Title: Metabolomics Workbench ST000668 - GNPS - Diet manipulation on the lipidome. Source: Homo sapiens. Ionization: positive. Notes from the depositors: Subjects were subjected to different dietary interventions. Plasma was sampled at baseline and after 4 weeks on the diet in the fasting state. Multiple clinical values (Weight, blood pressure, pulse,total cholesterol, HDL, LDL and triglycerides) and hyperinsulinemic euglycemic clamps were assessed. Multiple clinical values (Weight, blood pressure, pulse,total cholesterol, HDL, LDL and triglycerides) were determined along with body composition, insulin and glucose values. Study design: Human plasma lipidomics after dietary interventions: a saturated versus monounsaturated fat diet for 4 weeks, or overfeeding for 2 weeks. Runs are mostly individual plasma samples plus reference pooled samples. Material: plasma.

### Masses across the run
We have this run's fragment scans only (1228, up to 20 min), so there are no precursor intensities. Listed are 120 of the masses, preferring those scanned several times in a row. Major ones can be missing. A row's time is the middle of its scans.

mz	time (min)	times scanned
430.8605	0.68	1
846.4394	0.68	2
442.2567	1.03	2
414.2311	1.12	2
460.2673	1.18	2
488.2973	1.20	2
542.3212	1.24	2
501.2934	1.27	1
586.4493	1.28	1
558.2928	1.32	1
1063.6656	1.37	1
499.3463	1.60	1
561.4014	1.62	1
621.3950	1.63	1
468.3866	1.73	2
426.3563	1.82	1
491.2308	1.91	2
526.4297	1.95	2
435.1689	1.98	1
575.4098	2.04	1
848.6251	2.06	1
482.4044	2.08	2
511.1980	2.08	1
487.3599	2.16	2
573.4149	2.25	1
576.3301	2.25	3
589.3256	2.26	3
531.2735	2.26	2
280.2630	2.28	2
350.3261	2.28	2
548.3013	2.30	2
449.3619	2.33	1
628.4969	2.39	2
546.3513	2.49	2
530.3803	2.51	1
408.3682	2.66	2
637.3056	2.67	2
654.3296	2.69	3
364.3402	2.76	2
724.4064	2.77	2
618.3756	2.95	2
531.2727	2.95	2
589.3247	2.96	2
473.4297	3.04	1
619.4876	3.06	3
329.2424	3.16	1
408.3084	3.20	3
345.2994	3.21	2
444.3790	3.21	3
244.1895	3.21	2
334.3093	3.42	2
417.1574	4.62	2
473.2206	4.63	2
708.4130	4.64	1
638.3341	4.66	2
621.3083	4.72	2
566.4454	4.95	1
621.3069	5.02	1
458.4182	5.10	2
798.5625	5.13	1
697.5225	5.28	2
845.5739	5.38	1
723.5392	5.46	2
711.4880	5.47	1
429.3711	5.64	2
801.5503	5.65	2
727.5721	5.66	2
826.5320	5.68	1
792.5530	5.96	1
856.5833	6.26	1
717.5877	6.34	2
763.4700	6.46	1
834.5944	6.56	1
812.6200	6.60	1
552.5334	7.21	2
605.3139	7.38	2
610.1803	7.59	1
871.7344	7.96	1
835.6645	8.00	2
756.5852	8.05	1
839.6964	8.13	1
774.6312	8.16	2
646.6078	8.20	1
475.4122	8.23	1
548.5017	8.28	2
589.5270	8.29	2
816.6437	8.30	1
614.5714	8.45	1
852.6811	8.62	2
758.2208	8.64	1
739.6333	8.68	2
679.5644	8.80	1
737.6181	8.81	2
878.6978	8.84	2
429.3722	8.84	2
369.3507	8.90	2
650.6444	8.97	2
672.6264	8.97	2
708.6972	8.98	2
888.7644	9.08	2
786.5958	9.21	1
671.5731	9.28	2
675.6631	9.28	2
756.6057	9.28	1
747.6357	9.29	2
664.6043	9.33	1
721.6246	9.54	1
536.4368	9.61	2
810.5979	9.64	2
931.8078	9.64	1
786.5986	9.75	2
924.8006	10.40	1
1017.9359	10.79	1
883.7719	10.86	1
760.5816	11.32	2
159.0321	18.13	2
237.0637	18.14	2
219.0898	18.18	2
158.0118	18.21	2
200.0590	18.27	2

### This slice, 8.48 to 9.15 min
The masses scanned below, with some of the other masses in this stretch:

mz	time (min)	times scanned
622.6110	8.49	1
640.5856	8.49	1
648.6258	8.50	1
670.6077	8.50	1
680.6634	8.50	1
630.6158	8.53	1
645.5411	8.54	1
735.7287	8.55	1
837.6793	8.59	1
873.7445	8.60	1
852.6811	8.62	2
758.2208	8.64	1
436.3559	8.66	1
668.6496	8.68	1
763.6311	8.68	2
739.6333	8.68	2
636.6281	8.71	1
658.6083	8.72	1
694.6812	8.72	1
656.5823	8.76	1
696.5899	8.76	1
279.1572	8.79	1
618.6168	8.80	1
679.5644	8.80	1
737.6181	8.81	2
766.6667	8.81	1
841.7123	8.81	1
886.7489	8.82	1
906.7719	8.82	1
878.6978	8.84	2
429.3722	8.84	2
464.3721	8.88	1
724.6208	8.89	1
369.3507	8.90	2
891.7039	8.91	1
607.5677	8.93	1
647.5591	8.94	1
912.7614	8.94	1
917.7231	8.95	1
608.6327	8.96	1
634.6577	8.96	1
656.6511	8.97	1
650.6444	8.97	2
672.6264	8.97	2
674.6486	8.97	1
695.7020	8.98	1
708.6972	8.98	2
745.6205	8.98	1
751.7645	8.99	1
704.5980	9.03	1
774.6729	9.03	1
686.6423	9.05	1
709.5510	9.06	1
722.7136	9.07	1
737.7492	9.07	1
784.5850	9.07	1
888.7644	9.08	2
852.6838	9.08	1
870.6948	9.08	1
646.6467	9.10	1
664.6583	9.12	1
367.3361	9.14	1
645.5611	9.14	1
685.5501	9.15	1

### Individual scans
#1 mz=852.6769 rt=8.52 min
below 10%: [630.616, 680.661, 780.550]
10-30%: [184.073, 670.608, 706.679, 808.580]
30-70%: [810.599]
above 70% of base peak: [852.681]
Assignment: Tentative composition C50H95NO7P+. This scan alone may not settle the call.

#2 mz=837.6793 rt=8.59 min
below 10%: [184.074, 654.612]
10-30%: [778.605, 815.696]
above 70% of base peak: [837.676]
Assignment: Probably SM 42:1;O2, C47H95N2O6P, as [M+Na]+.
Fragment ions: 837.676: precursor; 778.605: C44H86NNaO6P+ (C3H9N lost)

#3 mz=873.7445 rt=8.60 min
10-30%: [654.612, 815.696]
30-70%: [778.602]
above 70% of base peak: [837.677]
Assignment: Tentative composition C50H102N2O7P+. This scan alone may not settle the call. Much of the strong signal is not assigned to this ion.

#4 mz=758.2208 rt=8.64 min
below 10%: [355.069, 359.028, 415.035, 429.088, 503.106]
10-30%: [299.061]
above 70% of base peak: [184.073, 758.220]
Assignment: Likely siloxane background ion.

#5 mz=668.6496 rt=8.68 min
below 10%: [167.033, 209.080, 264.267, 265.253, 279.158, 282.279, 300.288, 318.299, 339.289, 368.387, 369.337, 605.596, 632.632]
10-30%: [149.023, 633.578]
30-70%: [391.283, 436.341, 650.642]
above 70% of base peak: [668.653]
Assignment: Tentative composition C42H86NO4+. This scan alone may not settle the call.

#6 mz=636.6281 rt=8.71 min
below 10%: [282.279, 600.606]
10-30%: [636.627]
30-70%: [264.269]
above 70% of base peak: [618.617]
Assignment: Lipid: Cer 18:1;O2/23:0 (C41H81NO3, [M+H]+).
Fragment ions: 636.627: precursor; 618.617: C41H80NO2+ (H2O lost); 600.606: C41H78NO+ (2 H2O lost); 282.279: C18H36NO+; 264.269: C18H34N+

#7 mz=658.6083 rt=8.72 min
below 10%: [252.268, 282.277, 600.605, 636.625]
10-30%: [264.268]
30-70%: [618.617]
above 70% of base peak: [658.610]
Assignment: Comes out with scan 6, and together they fit one molecule, C41H81NO3, as [M+H]+ there and [M+Na]+ here. That would make the ion C41H81NNaO3+.
Fragment ions: 658.610: precursor; 282.277: C18H36NO+; 264.268: C18H34N+; 252.268: C17H34N+

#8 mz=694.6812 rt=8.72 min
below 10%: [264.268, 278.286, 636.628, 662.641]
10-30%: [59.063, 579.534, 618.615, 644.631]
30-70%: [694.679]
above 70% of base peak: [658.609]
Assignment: Likely inorganic or metal-containing ion.

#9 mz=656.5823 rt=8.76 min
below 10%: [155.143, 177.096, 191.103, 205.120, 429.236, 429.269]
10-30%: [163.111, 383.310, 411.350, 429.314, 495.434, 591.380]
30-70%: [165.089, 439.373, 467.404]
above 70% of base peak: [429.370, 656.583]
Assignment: Ion formula C39H78NO6+; adduct and structure open. This scan alone may not settle the call. Much of the strong signal is not assigned to this ion.

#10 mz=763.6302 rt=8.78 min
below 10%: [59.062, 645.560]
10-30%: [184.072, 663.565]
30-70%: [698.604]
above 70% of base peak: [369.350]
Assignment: Tentatively the lipid PC O-34:1 (C42H84NO7P, [M+NH4]+).
Fragment ions: 369.350: C27H45+; 184.072: C5H15NO4P+

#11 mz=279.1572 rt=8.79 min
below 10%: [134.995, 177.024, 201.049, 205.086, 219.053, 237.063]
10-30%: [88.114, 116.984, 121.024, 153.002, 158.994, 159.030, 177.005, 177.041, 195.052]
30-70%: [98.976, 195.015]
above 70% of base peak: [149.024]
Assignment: Ion C16H23O4+, likely [M+H]+ of C16H22O4; structure open. Much of the strong signal is not assigned to this ion.

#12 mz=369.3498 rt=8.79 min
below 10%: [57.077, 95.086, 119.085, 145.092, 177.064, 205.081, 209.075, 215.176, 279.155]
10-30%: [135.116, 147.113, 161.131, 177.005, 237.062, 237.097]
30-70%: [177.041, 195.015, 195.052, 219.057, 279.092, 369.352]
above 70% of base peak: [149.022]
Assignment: Ion formula C27H45+; adduct and structure open. This scan alone may not settle the call. Much of the strong signal is not assigned to this ion.

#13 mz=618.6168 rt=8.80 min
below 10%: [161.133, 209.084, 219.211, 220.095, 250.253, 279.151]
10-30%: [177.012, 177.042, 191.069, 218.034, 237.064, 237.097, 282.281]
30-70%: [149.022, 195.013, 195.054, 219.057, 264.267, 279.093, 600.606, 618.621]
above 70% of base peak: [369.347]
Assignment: Tentative composition C41H80NO2+. Much of the strong signal is not assigned to this ion.

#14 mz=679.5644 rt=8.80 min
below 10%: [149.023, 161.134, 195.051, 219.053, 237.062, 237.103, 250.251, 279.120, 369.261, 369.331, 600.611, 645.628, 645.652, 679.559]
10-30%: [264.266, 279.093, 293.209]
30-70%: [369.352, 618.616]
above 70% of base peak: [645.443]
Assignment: Ion formula C45H75O4+; adduct and structure open. This scan alone may not settle the call. Much of the strong signal is not assigned to this ion.

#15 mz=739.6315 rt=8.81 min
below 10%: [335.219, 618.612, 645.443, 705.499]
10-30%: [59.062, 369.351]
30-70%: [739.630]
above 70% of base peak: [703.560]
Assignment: Tentative composition C47H83N2O4+. Another ion of the same compound would help confirm this. Much of the strong signal is not assigned to this ion.

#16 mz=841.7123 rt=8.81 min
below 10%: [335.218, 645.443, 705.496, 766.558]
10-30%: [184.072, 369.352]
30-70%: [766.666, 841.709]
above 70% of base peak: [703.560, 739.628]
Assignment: Probably SM 44:2;O2, C49H97N2O6P, as [M+H]+. This scan alone may not settle the call.
Fragment ions: 841.709: precursor; 369.352: C27H45+; 184.072: C5H15NO4P+

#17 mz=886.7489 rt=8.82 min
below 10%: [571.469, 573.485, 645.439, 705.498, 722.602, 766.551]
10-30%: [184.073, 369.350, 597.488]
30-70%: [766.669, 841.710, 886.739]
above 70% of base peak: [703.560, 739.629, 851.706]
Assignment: Ion formula C55H100NO7+; adduct and structure open. Likely class: Glycerolipids. This scan alone may not settle the call.
Fragment ions: 886.739: precursor; 851.706: C55H95O6+ (H2O + NH3 lost); 841.710: C53H95NO6+•; 766.669: C50H88NO4+; 597.488: C39H65O4+; 573.485: C37H65O4+; 571.469: C37H63O4+; 369.350: C27H45+

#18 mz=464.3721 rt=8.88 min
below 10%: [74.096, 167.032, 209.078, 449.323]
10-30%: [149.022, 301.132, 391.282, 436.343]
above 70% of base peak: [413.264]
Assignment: Ion formula C28H50NO4+; adduct and structure open. This scan alone may not settle the call. Much of the strong signal is not assigned to this ion.

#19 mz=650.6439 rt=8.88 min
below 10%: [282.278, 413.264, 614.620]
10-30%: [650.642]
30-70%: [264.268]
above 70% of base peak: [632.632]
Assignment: Fragments are those of a ceramide. Mass fits Cer 18:1;O2/24:0, C42H83NO3, as [M+H]+.
Fragment ions: 650.642: precursor; 632.632: C42H82NO2+ (H2O lost); 614.620: C42H80NO+ (2 H2O lost); 282.278: C18H36NO+; 264.268: C18H34N+

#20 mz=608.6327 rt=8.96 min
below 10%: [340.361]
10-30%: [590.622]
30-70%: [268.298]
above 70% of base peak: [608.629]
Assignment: Ion C40H82NO2+, likely [M+H]+ of C40H81NO2; structure open. Likely class: Fatty Acyls.
Fragment ions: 608.629: precursor; 590.622: C40H80NO+ (H2O lost); 268.298: C18H38N+

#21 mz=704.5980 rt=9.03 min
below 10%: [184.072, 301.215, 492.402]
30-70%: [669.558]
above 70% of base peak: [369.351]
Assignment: [M+NH4]+ of CE 20:5;O, C47H74O3.
Fragment ions: 669.558: C47H73O2+ (H2O + NH3 lost); 369.351: C27H45+; 301.215: C20H29O2+

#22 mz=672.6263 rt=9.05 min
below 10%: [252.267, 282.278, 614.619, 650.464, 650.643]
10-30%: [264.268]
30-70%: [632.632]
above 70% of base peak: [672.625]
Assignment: Appears at about the same time as scan 19, and together they fit one molecule, C42H83NO3, as [M+H]+ there and [M+Na]+ here. That would make the ion C42H83NNaO3+.
Fragment ions: 672.625: precursor; 282.278: C18H36NO+; 264.268: C18H34N+; 252.267: C17H34N+

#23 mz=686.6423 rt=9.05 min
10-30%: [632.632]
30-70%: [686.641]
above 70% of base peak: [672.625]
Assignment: Probably Cer 43:1;O2, C43H85NO3, as [M+Na]+. Another ion of the same compound would help confirm this.
Fragment ions: 686.641: precursor; 672.625: C42H83NNaO3+ (CH2 lost)

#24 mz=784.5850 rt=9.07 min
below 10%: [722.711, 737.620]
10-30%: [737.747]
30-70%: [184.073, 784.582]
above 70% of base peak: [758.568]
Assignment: Ion C44H83NO8P+, likely [M+H]+ of C44H82NO8P; structure open.
Fragment ions: 784.582: precursor; 758.568: C42H81NO8P+ (C2H2 lost); 184.073: C5H15NO4P+

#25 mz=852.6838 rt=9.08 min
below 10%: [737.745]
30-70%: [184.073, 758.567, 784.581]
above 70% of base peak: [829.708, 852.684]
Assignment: Tentative composition C50H95NO7P+. This scan alone may not settle the call. Much of the strong signal is not assigned to this ion.

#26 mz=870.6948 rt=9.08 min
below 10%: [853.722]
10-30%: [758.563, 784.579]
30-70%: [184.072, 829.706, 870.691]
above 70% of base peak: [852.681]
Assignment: Probably PC 42:2, C50H96NO8P, as [M+H]+.
Fragment ions: 870.691: precursor; 852.681: C50H95NO7P+ (H2O lost); 784.579: C44H83NO8P+ (C6H14 lost); 758.563: C42H81NO8P+; 184.072: C5H15NO4P+

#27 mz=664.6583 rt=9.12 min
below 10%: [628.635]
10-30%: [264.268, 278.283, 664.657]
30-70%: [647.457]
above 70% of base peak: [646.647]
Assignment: Elutes with scan 23, and together they fit one molecule, C43H85NO3, as [M+Na]+ there and [M+H]+ here. The ion is then C43H86NO3+.
Fragment ions: 664.657: precursor; 646.647: C43H84NO2+ (H2O lost); 628.635: C43H82NO+ (2 H2O lost); 278.283: C19H36N+; 264.268: C18H34N+

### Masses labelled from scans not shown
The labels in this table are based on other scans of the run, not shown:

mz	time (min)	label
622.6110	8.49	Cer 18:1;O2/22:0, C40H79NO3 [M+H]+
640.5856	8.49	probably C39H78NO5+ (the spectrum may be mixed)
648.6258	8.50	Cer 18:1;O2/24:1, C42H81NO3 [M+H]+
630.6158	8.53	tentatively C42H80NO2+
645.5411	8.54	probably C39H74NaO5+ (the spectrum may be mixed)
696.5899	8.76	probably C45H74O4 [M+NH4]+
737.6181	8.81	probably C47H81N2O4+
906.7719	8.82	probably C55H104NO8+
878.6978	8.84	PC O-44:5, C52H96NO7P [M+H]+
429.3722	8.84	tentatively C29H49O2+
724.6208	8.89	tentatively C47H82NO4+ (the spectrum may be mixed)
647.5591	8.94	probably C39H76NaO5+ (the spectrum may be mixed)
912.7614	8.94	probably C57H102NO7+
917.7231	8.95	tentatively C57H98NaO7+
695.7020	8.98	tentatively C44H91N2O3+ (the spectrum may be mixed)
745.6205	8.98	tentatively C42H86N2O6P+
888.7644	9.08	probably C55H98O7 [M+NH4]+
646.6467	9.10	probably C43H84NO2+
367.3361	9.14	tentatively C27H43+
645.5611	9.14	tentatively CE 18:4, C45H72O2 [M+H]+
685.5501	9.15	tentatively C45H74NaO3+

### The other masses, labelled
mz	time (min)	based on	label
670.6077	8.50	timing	probably [M+Na]+ of the molecule that gives 648.6258 (Cer 18:1;O2/24:1)
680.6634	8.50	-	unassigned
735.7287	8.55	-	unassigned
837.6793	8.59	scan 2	likely SM 42:1;O2, C47H95N2O6P [M+Na]+
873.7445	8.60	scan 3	tentatively C50H102N2O7P+ (the spectrum may be mixed)
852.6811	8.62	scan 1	tentatively C50H95NO7P+
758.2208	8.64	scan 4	probably a siloxane background ion
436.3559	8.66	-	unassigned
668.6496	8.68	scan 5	tentatively C42H86NO4+
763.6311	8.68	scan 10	tentatively PC O-34:1, C42H84NO7P [M+NH4]+
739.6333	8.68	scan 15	tentatively C47H83N2O4+ (the spectrum may be mixed)
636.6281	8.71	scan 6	Cer 18:1;O2/23:0, C41H81NO3 [M+H]+
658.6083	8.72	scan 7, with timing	probably [M+Na]+ of the molecule that gives 636.6281 (Cer 18:1;O2/23:0)
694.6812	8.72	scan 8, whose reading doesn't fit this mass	unassigned
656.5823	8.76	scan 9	probably C39H78NO6+ (the spectrum may be mixed)
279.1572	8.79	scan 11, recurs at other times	probably C16H22O4 [M+H]+ (the spectrum may be mixed) (perhaps background, or a peak's tail)
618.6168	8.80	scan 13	tentatively C41H80NO2+ (the spectrum may be mixed)
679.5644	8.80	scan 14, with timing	probably [M+H]+ of the molecule that gives 696.5899 (C45H74O4)
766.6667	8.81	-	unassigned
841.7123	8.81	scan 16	likely SM 44:2;O2, C49H97N2O6P [M+H]+
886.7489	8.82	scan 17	probably C55H100NO7+
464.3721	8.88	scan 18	probably C28H50NO4+ (the spectrum may be mixed)
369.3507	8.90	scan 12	probably C27H45+ (the spectrum may be mixed)
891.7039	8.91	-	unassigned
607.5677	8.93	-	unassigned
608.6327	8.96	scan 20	probably C40H81NO2 [M+H]+
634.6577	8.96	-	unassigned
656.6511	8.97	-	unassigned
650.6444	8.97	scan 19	Cer 18:1;O2/24:0, C42H83NO3 [M+H]+
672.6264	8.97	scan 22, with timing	probably [M+Na]+ of the molecule that gives 650.6444 (Cer 18:1;O2/24:0)
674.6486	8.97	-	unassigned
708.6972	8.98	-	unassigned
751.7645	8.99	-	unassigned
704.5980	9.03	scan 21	CE 20:5;O, C47H74O3 [M+NH4]+
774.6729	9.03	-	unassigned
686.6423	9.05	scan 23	likely Cer 43:1;O2, C43H85NO3 [M+Na]+
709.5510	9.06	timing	probably [M+Na]+ of the molecule that gives 704.5980 (CE 20:5;O)
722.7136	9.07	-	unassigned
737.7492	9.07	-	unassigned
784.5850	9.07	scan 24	probably C44H82NO8P [M+H]+
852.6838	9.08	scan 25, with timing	probably [M+H-H2O]+ of the molecule that gives 870.6948 (likely PC 42:2)
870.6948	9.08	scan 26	likely PC 42:2, C50H96NO8P [M+H]+
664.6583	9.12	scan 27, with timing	probably [M+H]+ of the molecule that gives 686.6423 (likely Cer 43:1;O2)

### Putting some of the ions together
- At 8.50 min, 2 masses probably come from one molecule, Cer 18:1;O2/24:1 (C42H81NO3): 648.6258 [M+H]+ and 670.6077 [M+Na]+.
- At 8.71 min, 2 masses probably come from one molecule, Cer 18:1;O2/23:0 (C41H81NO3): 636.6281 [M+H]+ and 658.6083 [M+Na]+.
- At 8.76 min, 2 masses probably come from one molecule, C45H74O4: 696.5899 [M+NH4]+ and 679.5644 [M+H]+.
- At 8.97 min, 2 masses probably come from one molecule, Cer 18:1;O2/24:0 (C42H83NO3): 650.6444 [M+H]+ and 672.6264 [M+Na]+.
- At 9.03 min, 2 masses probably come from one molecule, CE 20:5;O (C47H74O3): 704.5980 [M+NH4]+ and 709.5510 [M+Na]+.
- At 9.05 min, 2 masses probably come from one molecule, likely Cer 43:1;O2 (C43H85NO3): 686.6423 [M+Na]+ and 664.6583 [M+H]+.
- At 9.08 min, 2 masses probably come from one molecule, likely PC 42:2 (C50H96NO8P): 870.6948 [M+H]+ and 852.6838 [M+H-H2O]+.